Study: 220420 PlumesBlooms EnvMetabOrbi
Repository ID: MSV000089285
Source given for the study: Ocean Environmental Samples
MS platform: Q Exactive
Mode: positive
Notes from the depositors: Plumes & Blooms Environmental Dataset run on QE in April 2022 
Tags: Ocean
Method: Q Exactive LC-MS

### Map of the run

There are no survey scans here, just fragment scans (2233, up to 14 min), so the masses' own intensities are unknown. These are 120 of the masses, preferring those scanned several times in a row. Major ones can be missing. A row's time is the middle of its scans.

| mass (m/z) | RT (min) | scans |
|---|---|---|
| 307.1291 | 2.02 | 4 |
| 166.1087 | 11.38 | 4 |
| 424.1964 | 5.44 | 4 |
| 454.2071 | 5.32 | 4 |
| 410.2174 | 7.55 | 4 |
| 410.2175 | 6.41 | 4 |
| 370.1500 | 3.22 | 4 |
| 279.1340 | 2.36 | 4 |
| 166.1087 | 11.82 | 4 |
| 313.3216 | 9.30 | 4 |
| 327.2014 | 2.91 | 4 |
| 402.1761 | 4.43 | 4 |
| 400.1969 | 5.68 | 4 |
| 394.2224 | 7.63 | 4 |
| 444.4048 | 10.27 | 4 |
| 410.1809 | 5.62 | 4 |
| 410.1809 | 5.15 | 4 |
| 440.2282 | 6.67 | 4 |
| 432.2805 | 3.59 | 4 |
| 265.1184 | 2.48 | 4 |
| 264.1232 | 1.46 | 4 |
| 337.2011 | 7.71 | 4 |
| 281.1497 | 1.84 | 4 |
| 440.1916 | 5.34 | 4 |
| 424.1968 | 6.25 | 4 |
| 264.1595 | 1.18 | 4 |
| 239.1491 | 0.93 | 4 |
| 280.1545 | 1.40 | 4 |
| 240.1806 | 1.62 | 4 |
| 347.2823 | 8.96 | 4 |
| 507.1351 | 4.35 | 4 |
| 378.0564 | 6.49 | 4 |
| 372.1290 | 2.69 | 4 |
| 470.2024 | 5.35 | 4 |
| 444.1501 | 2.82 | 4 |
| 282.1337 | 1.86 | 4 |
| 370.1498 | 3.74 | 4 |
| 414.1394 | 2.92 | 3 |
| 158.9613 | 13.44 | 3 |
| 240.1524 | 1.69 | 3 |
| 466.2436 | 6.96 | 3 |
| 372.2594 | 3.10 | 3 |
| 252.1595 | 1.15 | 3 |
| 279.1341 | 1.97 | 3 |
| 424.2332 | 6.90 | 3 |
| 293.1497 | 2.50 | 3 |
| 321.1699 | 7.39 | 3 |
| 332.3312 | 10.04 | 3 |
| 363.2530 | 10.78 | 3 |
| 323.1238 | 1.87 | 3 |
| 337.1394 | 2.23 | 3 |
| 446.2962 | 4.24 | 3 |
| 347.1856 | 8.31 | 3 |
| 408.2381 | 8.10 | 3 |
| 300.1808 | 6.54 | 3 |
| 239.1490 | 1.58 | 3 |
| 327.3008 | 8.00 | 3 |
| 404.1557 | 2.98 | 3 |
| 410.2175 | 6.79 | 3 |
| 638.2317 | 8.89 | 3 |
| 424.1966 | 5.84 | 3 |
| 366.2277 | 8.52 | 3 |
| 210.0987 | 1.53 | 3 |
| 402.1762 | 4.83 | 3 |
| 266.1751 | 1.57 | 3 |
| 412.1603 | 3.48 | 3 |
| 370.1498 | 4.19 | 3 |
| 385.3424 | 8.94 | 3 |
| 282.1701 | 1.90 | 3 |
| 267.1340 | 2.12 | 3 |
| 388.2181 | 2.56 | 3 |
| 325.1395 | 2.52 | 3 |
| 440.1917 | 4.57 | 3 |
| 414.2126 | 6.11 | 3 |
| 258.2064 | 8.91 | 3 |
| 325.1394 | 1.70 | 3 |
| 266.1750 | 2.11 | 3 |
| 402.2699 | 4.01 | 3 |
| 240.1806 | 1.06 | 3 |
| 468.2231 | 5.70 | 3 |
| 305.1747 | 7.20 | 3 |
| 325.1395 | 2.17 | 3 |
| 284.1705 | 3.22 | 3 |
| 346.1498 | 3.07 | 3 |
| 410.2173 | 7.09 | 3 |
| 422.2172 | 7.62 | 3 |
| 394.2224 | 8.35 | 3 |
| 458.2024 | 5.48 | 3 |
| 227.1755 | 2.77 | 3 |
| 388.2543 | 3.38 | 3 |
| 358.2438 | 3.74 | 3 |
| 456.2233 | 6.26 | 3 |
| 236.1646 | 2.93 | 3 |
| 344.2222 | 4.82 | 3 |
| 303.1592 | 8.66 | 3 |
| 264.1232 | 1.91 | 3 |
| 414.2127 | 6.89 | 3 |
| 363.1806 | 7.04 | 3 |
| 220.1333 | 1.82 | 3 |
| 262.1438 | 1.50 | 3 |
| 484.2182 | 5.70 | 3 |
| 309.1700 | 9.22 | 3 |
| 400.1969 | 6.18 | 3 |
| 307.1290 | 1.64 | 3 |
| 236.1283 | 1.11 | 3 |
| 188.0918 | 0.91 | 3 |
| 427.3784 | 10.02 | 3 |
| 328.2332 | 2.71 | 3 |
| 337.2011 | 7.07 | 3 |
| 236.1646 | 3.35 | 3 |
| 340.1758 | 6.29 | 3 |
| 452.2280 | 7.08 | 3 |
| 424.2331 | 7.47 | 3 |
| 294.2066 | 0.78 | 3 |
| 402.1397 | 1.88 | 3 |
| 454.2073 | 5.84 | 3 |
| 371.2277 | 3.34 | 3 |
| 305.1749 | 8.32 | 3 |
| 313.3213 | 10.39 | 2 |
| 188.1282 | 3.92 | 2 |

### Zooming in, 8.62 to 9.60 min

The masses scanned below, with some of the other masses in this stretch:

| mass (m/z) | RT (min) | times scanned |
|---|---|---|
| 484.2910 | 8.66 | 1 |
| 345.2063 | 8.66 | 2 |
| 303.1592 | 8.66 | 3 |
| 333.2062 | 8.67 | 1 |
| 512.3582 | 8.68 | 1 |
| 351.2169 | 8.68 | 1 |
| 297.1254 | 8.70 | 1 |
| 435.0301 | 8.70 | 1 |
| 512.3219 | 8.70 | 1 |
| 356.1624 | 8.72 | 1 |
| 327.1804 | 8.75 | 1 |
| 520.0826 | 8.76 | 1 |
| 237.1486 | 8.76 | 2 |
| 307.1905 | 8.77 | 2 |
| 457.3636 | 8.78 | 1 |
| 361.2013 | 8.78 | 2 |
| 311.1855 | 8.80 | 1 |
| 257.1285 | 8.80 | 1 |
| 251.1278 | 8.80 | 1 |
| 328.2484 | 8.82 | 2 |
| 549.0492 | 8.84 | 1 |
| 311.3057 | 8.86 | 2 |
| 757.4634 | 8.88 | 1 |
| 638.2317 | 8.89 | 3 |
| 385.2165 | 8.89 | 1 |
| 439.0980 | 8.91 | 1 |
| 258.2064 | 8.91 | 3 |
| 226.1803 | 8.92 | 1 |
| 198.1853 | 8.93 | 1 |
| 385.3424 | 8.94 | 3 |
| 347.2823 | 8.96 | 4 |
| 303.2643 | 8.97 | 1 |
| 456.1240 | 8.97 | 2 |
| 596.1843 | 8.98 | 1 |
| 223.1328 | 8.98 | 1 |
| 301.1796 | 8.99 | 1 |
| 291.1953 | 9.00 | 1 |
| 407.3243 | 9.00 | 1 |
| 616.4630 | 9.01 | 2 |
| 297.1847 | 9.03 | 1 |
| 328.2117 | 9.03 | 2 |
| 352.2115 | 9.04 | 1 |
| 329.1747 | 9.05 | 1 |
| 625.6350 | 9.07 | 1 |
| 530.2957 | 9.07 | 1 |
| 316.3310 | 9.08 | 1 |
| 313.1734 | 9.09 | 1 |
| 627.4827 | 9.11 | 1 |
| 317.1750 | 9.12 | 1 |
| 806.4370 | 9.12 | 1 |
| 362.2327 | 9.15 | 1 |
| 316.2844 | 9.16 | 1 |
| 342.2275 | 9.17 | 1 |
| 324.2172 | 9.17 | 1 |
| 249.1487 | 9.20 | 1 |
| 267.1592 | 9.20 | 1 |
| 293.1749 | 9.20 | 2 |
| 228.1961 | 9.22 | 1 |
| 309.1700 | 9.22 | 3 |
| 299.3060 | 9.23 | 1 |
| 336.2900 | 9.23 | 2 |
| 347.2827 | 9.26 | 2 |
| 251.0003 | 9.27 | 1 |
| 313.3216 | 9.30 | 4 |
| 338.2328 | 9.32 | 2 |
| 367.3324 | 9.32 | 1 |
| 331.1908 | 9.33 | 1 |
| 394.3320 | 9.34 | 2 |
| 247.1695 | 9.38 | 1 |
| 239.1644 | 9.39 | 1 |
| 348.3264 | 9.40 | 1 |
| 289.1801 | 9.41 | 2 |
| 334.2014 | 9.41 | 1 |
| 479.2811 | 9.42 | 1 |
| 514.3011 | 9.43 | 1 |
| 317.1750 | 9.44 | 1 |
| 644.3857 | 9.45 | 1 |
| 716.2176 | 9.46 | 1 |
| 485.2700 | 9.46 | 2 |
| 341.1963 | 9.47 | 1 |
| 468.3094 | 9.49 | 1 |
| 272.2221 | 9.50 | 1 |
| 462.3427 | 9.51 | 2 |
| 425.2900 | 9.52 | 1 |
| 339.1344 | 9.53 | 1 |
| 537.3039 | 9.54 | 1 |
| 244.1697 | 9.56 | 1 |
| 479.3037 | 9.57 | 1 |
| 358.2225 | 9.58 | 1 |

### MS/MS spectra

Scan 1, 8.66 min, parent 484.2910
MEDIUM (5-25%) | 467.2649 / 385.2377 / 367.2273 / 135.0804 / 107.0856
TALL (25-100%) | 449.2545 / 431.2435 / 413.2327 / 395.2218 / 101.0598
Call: Likely formula C25H38O8 ([M+NH4]+, ion C25H42NO8+).
Peaks: 467.2649 = C25H39O8+ (loss of NH3) | 449.2545 = C25H37O7+ (loss of H2O + NH3) | 431.2435 = C25H35O6+ (loss of 2 H2O + NH3) | 413.2327 = C25H33O5+ | 395.2218 = C25H31O4+ | 385.2377 = C24H33O4+ | 367.2273 = C24H31O3+ | 135.0804 = C9H11O+ | 107.0856 = C8H11+ | 101.0598 = C5H9O2+

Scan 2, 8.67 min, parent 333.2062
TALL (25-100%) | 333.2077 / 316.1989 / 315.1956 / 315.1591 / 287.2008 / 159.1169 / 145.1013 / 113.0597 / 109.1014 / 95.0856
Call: The ion is C20H29O4+.
Peaks: 333.2077 = precursor | 315.1956 = C20H27O3+ (loss of H2O) | 287.2008 = C19H27O2+ (loss of CH2O2) | 159.1169 = C12H15+ (loss of C8H14O4) | 145.1013 = C11H13+ (loss of C9H16O4) | 113.0597 = C6H9O2+ | 109.1014 = C8H13+ | 95.0856 = C7H11+

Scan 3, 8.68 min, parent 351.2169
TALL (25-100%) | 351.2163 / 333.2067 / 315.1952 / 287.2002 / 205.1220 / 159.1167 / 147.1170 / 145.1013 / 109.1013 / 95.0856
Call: The ion is C20H31O5+.
Peaks: 351.2163 = precursor | 333.2067 = C20H29O4+ (loss of H2O) | 315.1952 = C20H27O3+ (loss of 2 H2O) | 287.2002 = C19H27O2+ (loss of CH2O2 + H2O) | 205.1220 = C13H17O2+ (loss of C7H14O3) | 159.1167 = C12H15+ (loss of C8H16O5) | 147.1170 = C11H15+ | 145.1013 = C11H13+ | 109.1013 = C8H13+ | 95.0856 = C7H11+

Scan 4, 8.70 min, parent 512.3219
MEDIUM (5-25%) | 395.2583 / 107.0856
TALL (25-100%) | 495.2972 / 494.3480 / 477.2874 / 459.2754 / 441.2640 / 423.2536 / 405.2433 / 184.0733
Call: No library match. Ranked ion formulas (unconfirmed): C27H46NO8+ 0.68. Assuming C27H46NO8+: assigned ions: 459.2754 C27H39O6+, 441.2640 C27H37O5+, 423.2536 C27H35O4+, 395.2583 C26H35O3+, 107.0856 C8H11+.

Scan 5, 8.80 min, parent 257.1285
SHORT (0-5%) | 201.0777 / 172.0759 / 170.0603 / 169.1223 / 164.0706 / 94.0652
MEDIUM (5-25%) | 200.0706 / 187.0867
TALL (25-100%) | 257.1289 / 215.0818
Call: [M+H]+, C15H16N2O2, CC(C)NC1=CC(=O)C(Nc2ccccc2)=CC1=O, IPPD-Q [level 2].
Peaks: 257.1289 = precursor | 215.0818 = C12H11N2O2+ (loss of C3H6) | 200.0706 = C12H10NO2+ (loss of C3H7N) | 187.0867 = C11H11N2O+ (loss of C4H6O) | 172.0759 = C11H10NO+ (loss of C4H7NO) | 170.0603 = C11H8NO+ (loss of C4H9NO) | 164.0706 = C9H10NO2+ (loss of C6H7N) | 94.0652 = C6H8N+ (loss of C9H9NO2)

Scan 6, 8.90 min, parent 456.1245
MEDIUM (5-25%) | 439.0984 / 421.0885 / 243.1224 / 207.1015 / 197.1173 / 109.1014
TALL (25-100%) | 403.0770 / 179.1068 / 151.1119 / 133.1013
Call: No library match. Ranked ion formulas (unconfirmed): C18H22N3O11+ 0.85. If right, neutral C18H21N3O11, [M+H]+. Assuming C18H22N3O11+: assigned product ions: 439.0984 C18H19N2O11+, 421.0885 C18H17N2O10+, 403.0770 C18H15N2O9+, 243.1224 C12H19O5+, 207.1015 C12H15O3+, 197.1173 C11H17O3+, 179.1068 C11H15O2+, 151.1119 C10H15O+, 133.1013 C10H13+, 109.1014 C8H13+. Neutral losses: NH3 to 439.0984, H2O + NH3 to 421.0885.

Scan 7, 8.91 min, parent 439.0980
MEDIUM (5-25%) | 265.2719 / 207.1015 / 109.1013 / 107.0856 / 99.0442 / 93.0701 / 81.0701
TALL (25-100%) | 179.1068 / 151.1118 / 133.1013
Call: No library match. Ranked ion formulas (unconfirmed): C14H25NaO12P+ 0.25. Small ions: 151.1118 C10H15O+, 133.1013 C10H13+, 109.1013 C8H13+, 107.0856 C8H11+, 99.0442 C5H7O2+, 93.0701 C7H9+, 81.0701 C6H9+.

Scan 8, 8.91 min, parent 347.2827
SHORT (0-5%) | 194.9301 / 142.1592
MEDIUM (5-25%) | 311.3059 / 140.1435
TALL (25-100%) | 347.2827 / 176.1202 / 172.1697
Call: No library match. No confident formula. Neutral losses: HCl to 311.3059. Small ions: 172.1697 C10H22NO+, 140.1435 C9H18N+.

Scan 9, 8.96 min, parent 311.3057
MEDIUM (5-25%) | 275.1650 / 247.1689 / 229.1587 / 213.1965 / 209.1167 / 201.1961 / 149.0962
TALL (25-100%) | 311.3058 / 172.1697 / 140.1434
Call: Likely formula C19H38N2O ([M+H]+, ion C19H39N2O+).
Peaks: 311.3058 = precursor | 213.1965 = C12H25N2O+ (loss of C7H14) | 201.1961 = C11H25N2O+ (loss of C8H14) | 172.1697 = C10H22NO+ (loss of C9H17N) | 149.0962 = C10H13O+ | 140.1434 = C9H18N+ (loss of C10H21NO)

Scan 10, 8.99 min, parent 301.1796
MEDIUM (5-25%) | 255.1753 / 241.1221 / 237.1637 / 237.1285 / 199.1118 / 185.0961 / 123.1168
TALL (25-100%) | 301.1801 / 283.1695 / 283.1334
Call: The ion is C19H25O3+.
Peaks: 301.1801 = precursor | 283.1695 = C19H23O2+ (loss of H2O) | 255.1753 = C18H23O+ (loss of CH2O2) | 241.1221 = C16H17O2+ (loss of C3H8O) | 237.1637 = C18H21+ (loss of CH2O2 + H2O) | 237.1285 = C17H17O+ | 199.1118 = C14H15O+ (loss of C5H10O2) | 185.0961 = C13H13O+ (loss of C6H12O2) | 123.1168 = C9H15+ (loss of C10H10O3)

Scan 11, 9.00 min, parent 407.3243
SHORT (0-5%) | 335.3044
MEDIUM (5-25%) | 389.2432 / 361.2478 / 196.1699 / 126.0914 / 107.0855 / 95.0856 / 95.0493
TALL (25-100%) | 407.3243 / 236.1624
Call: Likely formula C22H44N2O3 ([M+Na]+, ion C22H44N2NaO3+). This ion alone may not settle the call.
Peaks: 407.3243 = precursor | 335.3044 = C19H40N2NaO+ (loss of C3H4O2) | 236.1624 = C12H23NNaO2+ (loss of C10H21NO) | 196.1699 = C12H22NO+ | 126.0914 = C7H12NO+ | 107.0855 = C8H11+ | 95.0856 = C7H11+ | 95.0493 = C6H7O+

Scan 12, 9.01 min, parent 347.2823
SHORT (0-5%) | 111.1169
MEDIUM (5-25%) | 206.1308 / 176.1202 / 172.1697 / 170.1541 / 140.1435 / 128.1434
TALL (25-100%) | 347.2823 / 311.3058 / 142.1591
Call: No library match. No confident formula. Neutral losses: HCl to 311.3058. Small ions: 172.1697 C10H22NO+, 170.1541 C10H20NO+, 142.1591 C9H20N+, 140.1435 C9H18N+, 128.1434 C8H18N+, 111.1169 C8H15+.

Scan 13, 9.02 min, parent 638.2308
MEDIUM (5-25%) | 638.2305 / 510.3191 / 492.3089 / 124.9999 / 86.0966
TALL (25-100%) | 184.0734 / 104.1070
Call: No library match. No confident formula. Small ions: 104.1070 C5H14NO+, 86.0966 C5H12N+. Commonly read as 104.1070 (choline), though other structures fit.

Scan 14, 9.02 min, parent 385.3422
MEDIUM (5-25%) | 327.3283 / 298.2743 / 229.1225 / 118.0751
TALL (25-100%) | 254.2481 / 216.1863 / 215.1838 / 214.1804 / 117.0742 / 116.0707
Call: Comes out with scan 11, and the two masses fit one molecule, C22H44N2O3, as [M+Na]+ there and [M+H]+ here. That would make the ion C22H45N2O3+.

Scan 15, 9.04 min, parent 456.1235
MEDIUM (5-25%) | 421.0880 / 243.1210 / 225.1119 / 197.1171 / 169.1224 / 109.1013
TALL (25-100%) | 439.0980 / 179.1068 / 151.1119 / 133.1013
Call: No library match. Ranked ion formulas (unconfirmed): C21H27ClNO6S+ 0.09. Neutral losses: NH3 to 439.0980. Small ions: 169.1224 C10H17O2+, 151.1119 C10H15O+, 133.1013 C10H13+, 109.1013 C8H13+.

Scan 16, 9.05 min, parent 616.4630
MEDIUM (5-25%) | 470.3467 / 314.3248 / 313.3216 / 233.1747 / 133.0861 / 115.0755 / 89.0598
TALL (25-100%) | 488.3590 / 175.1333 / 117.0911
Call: Likely PPG (10), CC(O)COC(C)COC(C)COC(C)COC(C)COC(C)COC(C)COC(C)COC(C)COC(C)CO or a close isomer (C30H62O11, [M+NH4]+).
Ranked candidates for C30H62O11 [M+NH4]+: PPG (10), CC(O)COC(C)COC(C)COC(C)COC(C)COC(C)COC(C)COC(C)COC(C)COC(C)CO 37% | other 63%
Peaks: 233.1747 = C12H25O4+ | 175.1333 = C9H19O3+ | 133.0861 = C6H13O3+ | 117.0911 = C6H13O2+ | 115.0755 = C6H11O2+ | 89.0598 = C4H9O2+

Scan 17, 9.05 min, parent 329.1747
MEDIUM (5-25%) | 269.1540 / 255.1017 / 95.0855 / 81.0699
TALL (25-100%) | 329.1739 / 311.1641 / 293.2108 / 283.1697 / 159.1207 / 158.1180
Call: The ion is C20H25O4+.
Peaks: 329.1739 = precursor | 311.1641 = C20H23O3+ (loss of H2O) | 283.1697 = C19H23O2+ (loss of CH2O2) | 269.1540 = C18H21O2+ (loss of C2H4O2) | 255.1017 = C16H15O3+ (loss of C4H10O) | 95.0855 = C7H11+ | 81.0699 = C6H9+

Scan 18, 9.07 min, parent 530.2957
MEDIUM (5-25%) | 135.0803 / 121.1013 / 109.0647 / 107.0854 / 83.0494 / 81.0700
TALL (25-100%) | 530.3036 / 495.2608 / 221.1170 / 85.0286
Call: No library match. No confident formula. Small ions: 135.0803 C9H11O+, 121.1013 C9H13+, 109.0647 C7H9O+, 107.0854 C8H11+, 85.0286 C4H5O2+, 83.0494 C5H7O+, 81.0700 C6H9+.

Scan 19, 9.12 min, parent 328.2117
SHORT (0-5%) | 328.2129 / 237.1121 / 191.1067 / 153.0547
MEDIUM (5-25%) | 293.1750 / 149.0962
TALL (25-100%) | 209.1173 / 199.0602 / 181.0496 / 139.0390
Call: Likely formula C17H26O5 ([M+NH4]+, ion C17H30NO5+).
Peaks: 328.2129 = precursor | 293.1750 = C17H25O4+ (loss of H2O + NH3) | 209.1173 = C12H17O3+ (loss of C5H13NO2) | 199.0602 = C9H11O5+ (loss of C8H19N) | 149.0962 = C10H13O+ (loss of C7H17NO4) | 139.0390 = C7H7O3+ (loss of C10H23NO2)

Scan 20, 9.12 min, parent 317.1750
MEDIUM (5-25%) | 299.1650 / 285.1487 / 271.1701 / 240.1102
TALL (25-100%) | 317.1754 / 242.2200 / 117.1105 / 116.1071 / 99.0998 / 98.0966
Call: The ion is C19H25O4+. This scan alone may not settle the call. Much of the strong signal is not assigned to this ion.

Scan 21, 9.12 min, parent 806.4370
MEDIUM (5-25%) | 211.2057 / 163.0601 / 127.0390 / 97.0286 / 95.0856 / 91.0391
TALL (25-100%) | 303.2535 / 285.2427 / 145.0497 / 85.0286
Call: Likely formula C35H64O19 ([M+NH4]+, ion C35H68NO19+).
Peaks: 303.2535 = C17H35O4+ | 285.2427 = C17H33O3+ | 211.2057 = C14H27O+ | 163.0601 = C6H11O5+ | 145.0497 = C6H9O4+ | 127.0390 = C6H7O3+ | 97.0286 = C5H5O2+ | 95.0856 = C7H11+ | 91.0391 = C3H7O3+ | 85.0286 = C4H5O2+

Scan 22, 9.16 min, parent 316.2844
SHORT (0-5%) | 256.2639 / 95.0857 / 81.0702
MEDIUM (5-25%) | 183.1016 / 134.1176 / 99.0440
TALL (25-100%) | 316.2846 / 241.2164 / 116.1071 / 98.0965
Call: The ion is C18H38NO3+. Class: Fatty Acyls.
Peaks: 316.2846 = precursor | 241.2164 = C15H29O2+ (loss of C3H9NO) | 134.1176 = C6H16NO2+ (loss of C12H22O) | 116.1071 = C6H14NO+ | 99.0440 = C5H7O2+ | 98.0965 = C6H12N+ | 95.0857 = C7H11+ | 81.0702 = C6H9+

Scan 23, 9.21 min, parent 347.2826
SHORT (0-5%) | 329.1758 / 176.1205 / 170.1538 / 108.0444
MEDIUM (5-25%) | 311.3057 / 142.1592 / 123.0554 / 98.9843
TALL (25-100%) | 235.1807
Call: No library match. No confident formula. Neutral losses: HCl to 311.3057. Small ions: 142.1592 C9H20N+, 123.0554 C6H7N2O+.

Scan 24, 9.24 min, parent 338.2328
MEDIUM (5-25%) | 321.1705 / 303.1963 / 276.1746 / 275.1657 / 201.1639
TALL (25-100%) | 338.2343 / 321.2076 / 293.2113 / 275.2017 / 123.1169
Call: Likely formula C19H28O4 ([M+NH4]+, ion C19H32NO4+).
Peaks: 338.2343 = precursor | 303.1963 = C19H27O3+ (loss of H2O + NH3) | 293.2113 = C18H29O3+ (loss of CH3NO) | 275.2017 = C18H27O2+ (loss of CH5NO2) | 201.1639 = C15H21+ (loss of C4H11NO4) | 123.1169 = C9H15+

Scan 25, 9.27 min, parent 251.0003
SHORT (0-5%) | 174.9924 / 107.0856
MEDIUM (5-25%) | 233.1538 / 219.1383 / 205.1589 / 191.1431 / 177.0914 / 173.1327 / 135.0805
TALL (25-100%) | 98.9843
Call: Tentatively Bis-(1-chloro-2-propyl) phosphate, CC(CCl)OP(=O)(O)OC(C)CCl or a related isomer (C6H13Cl2O4P, [M+H]+).
Ranked candidates for C6H13Cl2O4P [M+H]+: Bis-(1-chloro-2-propyl) phosphate, CC(CCl)OP(=O)(O)OC(C)CCl 35% | bis(2-chloropropyl) hydrogen phosphate, CC(Cl)COP(=O)(O)OCC(C)Cl 3% | other 62%

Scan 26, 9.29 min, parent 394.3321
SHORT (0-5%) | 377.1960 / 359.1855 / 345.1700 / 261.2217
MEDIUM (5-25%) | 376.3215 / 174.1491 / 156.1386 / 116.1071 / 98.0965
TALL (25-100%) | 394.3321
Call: Likely formula C24H43NO3 ([M+H]+, ion C24H44NO3+).
Peaks: 394.3321 = precursor | 376.3215 = C24H42NO2+ (loss of H2O) | 261.2217 = C18H29O+ (loss of C6H15NO2) | 174.1491 = C9H20NO2+ | 156.1386 = C9H18NO+ | 116.1071 = C6H14NO+ | 98.0965 = C6H12N+

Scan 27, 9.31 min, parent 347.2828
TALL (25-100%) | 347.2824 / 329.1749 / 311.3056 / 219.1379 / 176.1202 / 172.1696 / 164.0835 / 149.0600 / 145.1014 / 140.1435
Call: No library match. No confident formula. Neutral losses: HCl to 311.3056. Small ions: 172.1696 C10H22NO+, 145.1014 C11H13+, 140.1435 C9H18N+.

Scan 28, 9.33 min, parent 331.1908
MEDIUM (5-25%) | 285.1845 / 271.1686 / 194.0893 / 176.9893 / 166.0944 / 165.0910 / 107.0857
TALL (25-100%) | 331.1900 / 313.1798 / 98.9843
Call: The ion is C20H27O4+.

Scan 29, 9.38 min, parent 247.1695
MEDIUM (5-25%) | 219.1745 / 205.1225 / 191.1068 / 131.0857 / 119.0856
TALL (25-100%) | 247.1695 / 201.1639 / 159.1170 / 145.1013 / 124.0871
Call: The ion is C16H23O2+.
Peaks: 247.1695 = precursor | 219.1745 = C15H23O+ (loss of CO) | 205.1225 = C13H17O2+ (loss of C3H6) | 201.1639 = C15H21+ (loss of CH2O2) | 191.1068 = C12H15O2+ (loss of C4H8) | 159.1170 = C12H15+ (loss of C4H8O2) | 145.1013 = C11H13+ (loss of C5H10O2) | 131.0857 = C10H11+ (loss of C6H12O2) | 119.0856 = C9H11+ (loss of C7H12O2)

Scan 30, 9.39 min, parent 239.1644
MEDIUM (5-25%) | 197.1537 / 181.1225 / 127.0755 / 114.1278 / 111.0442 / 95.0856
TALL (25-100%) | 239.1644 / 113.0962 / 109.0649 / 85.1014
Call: Likely formula C14H22O3 ([M+H]+, ion C14H23O3+).
Peaks: 239.1644 = precursor | 197.1537 = C12H21O2+ (loss of C2H2O) | 181.1225 = C11H17O2+ (loss of C3H6O) | 127.0755 = C7H11O2+ (loss of C7H12O) | 113.0962 = C7H13O+ (loss of C7H10O2) | 111.0442 = C6H7O2+ (loss of C8H16O) | 109.0649 = C7H9O+ (loss of C7H14O2) | 95.0856 = C7H11+ (loss of C7H12O3) | 85.1014 = C6H13+ (loss of C8H10O3)

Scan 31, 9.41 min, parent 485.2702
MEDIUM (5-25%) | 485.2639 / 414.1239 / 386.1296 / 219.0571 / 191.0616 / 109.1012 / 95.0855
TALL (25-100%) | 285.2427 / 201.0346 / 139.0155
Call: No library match. No confident formula. Small ions: 109.1012 C8H13+, 95.0855 C7H11+.

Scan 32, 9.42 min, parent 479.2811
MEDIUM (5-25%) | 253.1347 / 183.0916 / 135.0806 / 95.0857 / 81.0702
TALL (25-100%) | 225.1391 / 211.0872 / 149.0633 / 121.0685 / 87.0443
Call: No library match. No confident formula. Small ions: 135.0806 C9H11O+, 95.0857 C7H11+, 87.0443 C4H7O2+, 81.0702 C6H9+.

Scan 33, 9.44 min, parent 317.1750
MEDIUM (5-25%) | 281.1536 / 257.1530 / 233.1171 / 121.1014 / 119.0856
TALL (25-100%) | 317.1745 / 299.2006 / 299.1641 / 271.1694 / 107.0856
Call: The ion is C19H25O4+.
Peaks: 317.1745 = precursor | 299.1641 = C19H23O3+ (loss of H2O) | 281.1536 = C19H21O2+ (loss of 2 H2O) | 271.1694 = C18H23O2+ (loss of CH2O2) | 257.1530 = C17H21O2+ (loss of C2H4O2) | 233.1171 = C14H17O3+ (loss of C5H8O) | 121.1014 = C9H13+ (loss of C10H12O4) | 119.0856 = C9H11+ (loss of C10H14O4) | 107.0856 = C8H11+

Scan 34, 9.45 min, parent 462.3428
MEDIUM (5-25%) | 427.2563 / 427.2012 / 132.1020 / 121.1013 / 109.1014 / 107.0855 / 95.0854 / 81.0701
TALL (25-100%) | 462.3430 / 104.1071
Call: Tentatively LDGCC 14:0, CCCCCCCCCCCCCC(=O)OCC(O)COC(OCC[N+](C)(C)C)C(=O)[O-] or a related isomer (C24H47NO7, [M+H]+).
Ranked candidates for C24H47NO7 [M+H]+: LDGCC 14:0, CCCCCCCCCCCCCC(=O)OCC(O)COC(OCC[N+](C)(C)C)C(=O)[O-] 42% | other 58%
Peaks: 462.3430 = precursor | 132.1020 = C6H14NO2+ | 121.1013 = C9H13+ | 109.1014 = C8H13+ | 107.0855 = C8H11+ | 104.1071 = C5H14NO+ | 95.0854 = C7H11+ | 81.0701 = C6H9+

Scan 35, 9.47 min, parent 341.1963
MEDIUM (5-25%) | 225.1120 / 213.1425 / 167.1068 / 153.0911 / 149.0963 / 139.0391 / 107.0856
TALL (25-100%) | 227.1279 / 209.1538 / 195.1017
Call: Likely formula C18H28O6 ([M+H]+, ion C18H29O6+).
Peaks: 227.1279 = C12H19O4+ (loss of C6H10O2) | 225.1120 = C12H17O4+ (loss of C6H12O2) | 209.1538 = C13H21O2+ (loss of C5H8O4) | 195.1017 = C11H15O3+ (loss of C7H14O3) | 167.1068 = C10H15O2+ (loss of C8H14O4) | 153.0911 = C9H13O2+ (loss of C9H16O4) | 149.0963 = C10H13O+ (loss of C8H16O5) | 139.0391 = C7H7O3+ | 107.0856 = C8H11+

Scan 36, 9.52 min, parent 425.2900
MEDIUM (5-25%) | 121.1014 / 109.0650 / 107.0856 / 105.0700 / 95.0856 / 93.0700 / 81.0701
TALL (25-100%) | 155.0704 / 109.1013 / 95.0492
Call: Likely formula C24H40O6 ([M+H]+, ion C24H41O6+).
Peaks: 155.0704 = C8H11O3+ | 121.1014 = C9H13+ | 109.1013 = C8H13+ | 109.0650 = C7H9O+ | 107.0856 = C8H11+ | 105.0700 = C8H9+ | 95.0856 = C7H11+ | 95.0492 = C6H7O+ | 93.0700 = C7H9+ | 81.0701 = C6H9+

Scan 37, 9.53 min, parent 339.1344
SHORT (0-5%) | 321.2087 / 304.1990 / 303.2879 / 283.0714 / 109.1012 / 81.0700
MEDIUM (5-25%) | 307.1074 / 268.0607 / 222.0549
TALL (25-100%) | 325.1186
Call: Likely formula C19H18N2O4 ([M+H]+, ion C19H19N2O4+).
Peaks: 325.1186 = C18H17N2O4+ (loss of CH2) | 307.1074 = C18H15N2O3+ (loss of CH4O) | 268.0607 = C15H10NO4+ (loss of C4H9N) | 222.0549 = C14H8NO2+ (loss of C5H11NO2)

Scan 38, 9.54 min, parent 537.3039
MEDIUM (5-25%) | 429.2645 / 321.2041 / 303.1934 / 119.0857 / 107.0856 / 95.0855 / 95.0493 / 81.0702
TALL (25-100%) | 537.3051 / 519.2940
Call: Likely formula C27H46O9 ([M+Na]+, ion C27H46NaO9+).
Peaks: 537.3051 = precursor | 519.2940 = C27H44NaO8+ (loss of H2O) | 429.2645 = C26H37O5+ | 321.2041 = C17H30NaO4+ | 303.1934 = C17H28NaO3+ | 119.0857 = C9H11+ | 107.0856 = C8H11+ | 95.0855 = C7H11+ | 95.0493 = C6H7O+ | 81.0702 = C6H9+

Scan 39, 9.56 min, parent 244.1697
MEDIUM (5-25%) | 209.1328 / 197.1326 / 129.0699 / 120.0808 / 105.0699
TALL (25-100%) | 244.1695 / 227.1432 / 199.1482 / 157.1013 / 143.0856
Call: Likely formula C16H21NO ([M+H]+, ion C16H22NO+).
Peaks: 244.1695 = precursor | 227.1432 = C16H19O+ (loss of NH3) | 209.1328 = C16H17+ (loss of H2O + NH3) | 199.1482 = C15H19+ (loss of CH3NO) | 197.1326 = C15H17+ (loss of CH5NO) | 157.1013 = C12H13+ (loss of C4H9NO) | 143.0856 = C11H11+ (loss of C5H11NO) | 129.0699 = C10H9+ (loss of C6H13NO) | 120.0808 = C8H10N+ (loss of C8H12O) | 105.0699 = C8H9+ (loss of C8H13NO)

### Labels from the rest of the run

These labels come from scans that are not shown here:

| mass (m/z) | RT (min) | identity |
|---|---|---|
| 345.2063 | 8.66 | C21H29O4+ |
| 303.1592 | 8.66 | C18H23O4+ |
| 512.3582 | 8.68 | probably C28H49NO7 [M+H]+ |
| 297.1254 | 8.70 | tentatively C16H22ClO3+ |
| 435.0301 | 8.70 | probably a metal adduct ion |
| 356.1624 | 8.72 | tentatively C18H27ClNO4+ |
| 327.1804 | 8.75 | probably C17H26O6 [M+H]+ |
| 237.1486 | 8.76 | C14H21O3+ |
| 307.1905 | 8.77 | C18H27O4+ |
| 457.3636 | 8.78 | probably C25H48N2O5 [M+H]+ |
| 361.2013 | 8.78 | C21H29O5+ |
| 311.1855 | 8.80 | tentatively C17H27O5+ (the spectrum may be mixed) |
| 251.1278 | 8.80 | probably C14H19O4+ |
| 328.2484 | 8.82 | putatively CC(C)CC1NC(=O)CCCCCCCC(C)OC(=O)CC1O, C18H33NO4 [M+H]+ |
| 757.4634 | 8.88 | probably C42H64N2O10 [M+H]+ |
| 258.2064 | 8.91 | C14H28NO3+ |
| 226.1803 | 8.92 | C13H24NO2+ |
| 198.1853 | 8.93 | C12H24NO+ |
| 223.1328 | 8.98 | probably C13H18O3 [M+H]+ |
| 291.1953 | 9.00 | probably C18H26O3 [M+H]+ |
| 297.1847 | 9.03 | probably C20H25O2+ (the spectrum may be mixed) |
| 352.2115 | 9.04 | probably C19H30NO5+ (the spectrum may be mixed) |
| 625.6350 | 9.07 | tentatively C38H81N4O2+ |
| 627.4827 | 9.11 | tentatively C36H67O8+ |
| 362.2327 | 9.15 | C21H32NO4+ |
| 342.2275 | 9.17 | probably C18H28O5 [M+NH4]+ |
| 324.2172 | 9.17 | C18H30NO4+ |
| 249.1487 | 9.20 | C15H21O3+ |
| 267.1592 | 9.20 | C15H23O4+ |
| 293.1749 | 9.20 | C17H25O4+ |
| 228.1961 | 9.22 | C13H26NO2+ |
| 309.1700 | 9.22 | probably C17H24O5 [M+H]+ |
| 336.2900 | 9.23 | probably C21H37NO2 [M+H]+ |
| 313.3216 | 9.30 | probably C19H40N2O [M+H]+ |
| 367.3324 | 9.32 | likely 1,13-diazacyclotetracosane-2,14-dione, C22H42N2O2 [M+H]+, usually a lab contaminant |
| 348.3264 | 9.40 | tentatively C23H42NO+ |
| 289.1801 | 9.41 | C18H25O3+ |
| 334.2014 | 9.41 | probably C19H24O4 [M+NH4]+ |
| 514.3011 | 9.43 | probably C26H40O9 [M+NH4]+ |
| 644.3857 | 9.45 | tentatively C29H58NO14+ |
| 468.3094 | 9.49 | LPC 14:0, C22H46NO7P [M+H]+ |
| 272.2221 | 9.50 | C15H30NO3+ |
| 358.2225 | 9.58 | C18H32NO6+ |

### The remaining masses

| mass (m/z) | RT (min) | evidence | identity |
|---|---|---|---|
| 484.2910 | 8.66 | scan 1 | probably C25H38O8 [M+NH4]+ |
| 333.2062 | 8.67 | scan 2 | C20H29O4+ |
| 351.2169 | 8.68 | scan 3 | C20H31O5+ |
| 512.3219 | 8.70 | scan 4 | unknown |
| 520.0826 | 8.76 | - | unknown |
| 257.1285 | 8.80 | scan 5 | putatively IPPD-Q, C15H16N2O2 [M+H]+, usually a lab contaminant |
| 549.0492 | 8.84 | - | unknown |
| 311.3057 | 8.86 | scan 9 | probably C19H38N2O [M+H]+ |
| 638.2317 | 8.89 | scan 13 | unknown |
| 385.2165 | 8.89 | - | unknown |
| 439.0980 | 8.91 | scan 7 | unknown |
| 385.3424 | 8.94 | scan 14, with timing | probably [M+H]+ of the molecule that gives 407.3243 (C22H44N2O3) |
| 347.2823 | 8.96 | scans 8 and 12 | unknown |
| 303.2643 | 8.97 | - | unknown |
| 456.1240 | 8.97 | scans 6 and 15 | unknown |
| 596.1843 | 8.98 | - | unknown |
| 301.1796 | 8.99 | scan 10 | C19H25O3+ |
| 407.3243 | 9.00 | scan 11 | probably C22H44N2O3 [M+Na]+ |
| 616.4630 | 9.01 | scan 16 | likely PPG (10) or an isomer, C30H62O11 [M+NH4]+, usually a lab contaminant |
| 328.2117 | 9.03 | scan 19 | probably C17H26O5 [M+NH4]+ |
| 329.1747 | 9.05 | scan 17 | C20H25O4+ |
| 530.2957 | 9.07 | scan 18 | unknown |
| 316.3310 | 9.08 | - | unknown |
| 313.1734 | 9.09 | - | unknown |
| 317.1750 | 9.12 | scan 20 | probably C19H25O4+ (the spectrum may be mixed) |
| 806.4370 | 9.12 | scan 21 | probably C35H64O19 [M+NH4]+ |
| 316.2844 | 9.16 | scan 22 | C18H38NO3+ |
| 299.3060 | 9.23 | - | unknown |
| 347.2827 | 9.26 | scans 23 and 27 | unknown |
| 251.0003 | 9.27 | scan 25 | tentatively Bis-(1-chloro-2-propyl) phosphate or an isomer, C6H13Cl2O4P [M+H]+, usually a lab contaminant |
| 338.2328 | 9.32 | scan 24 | probably C19H28O4 [M+NH4]+ |
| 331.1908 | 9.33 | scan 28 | probably C20H27O4+ |
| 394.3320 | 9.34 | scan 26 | probably C24H43NO3 [M+H]+ |
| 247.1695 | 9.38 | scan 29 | C16H23O2+ |
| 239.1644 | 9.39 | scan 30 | probably C14H22O3 [M+H]+ |
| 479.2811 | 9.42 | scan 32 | unknown |
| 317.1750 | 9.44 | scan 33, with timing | probably [M+H]+ of the molecule that gives 334.2014 (C19H24O4) |
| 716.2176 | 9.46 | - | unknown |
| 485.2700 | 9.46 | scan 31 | unknown |
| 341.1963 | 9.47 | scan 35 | probably C18H28O6 [M+H]+ |
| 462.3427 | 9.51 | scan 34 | tentatively LDGCC 14:0 or an isomer, C24H47NO7 [M+H]+ |
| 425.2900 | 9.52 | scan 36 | probably C24H40O6 [M+H]+ |
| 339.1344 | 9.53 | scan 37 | probably C19H18N2O4 [M+H]+ |
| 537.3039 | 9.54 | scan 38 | probably C27H46O9 [M+Na]+ |
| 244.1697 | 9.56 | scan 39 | probably C16H21NO [M+H]+ |
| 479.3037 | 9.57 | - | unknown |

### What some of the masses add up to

- At 9.00 min, 2 masses probably come from one molecule, C22H44N2O3: 407.3243 [M+Na]+ and 385.3424 [M+H]+.
- At 9.41 min, 2 masses probably come from one molecule, C19H24O4: 334.2014 [M+NH4]+ and 317.1750 [M+H]+.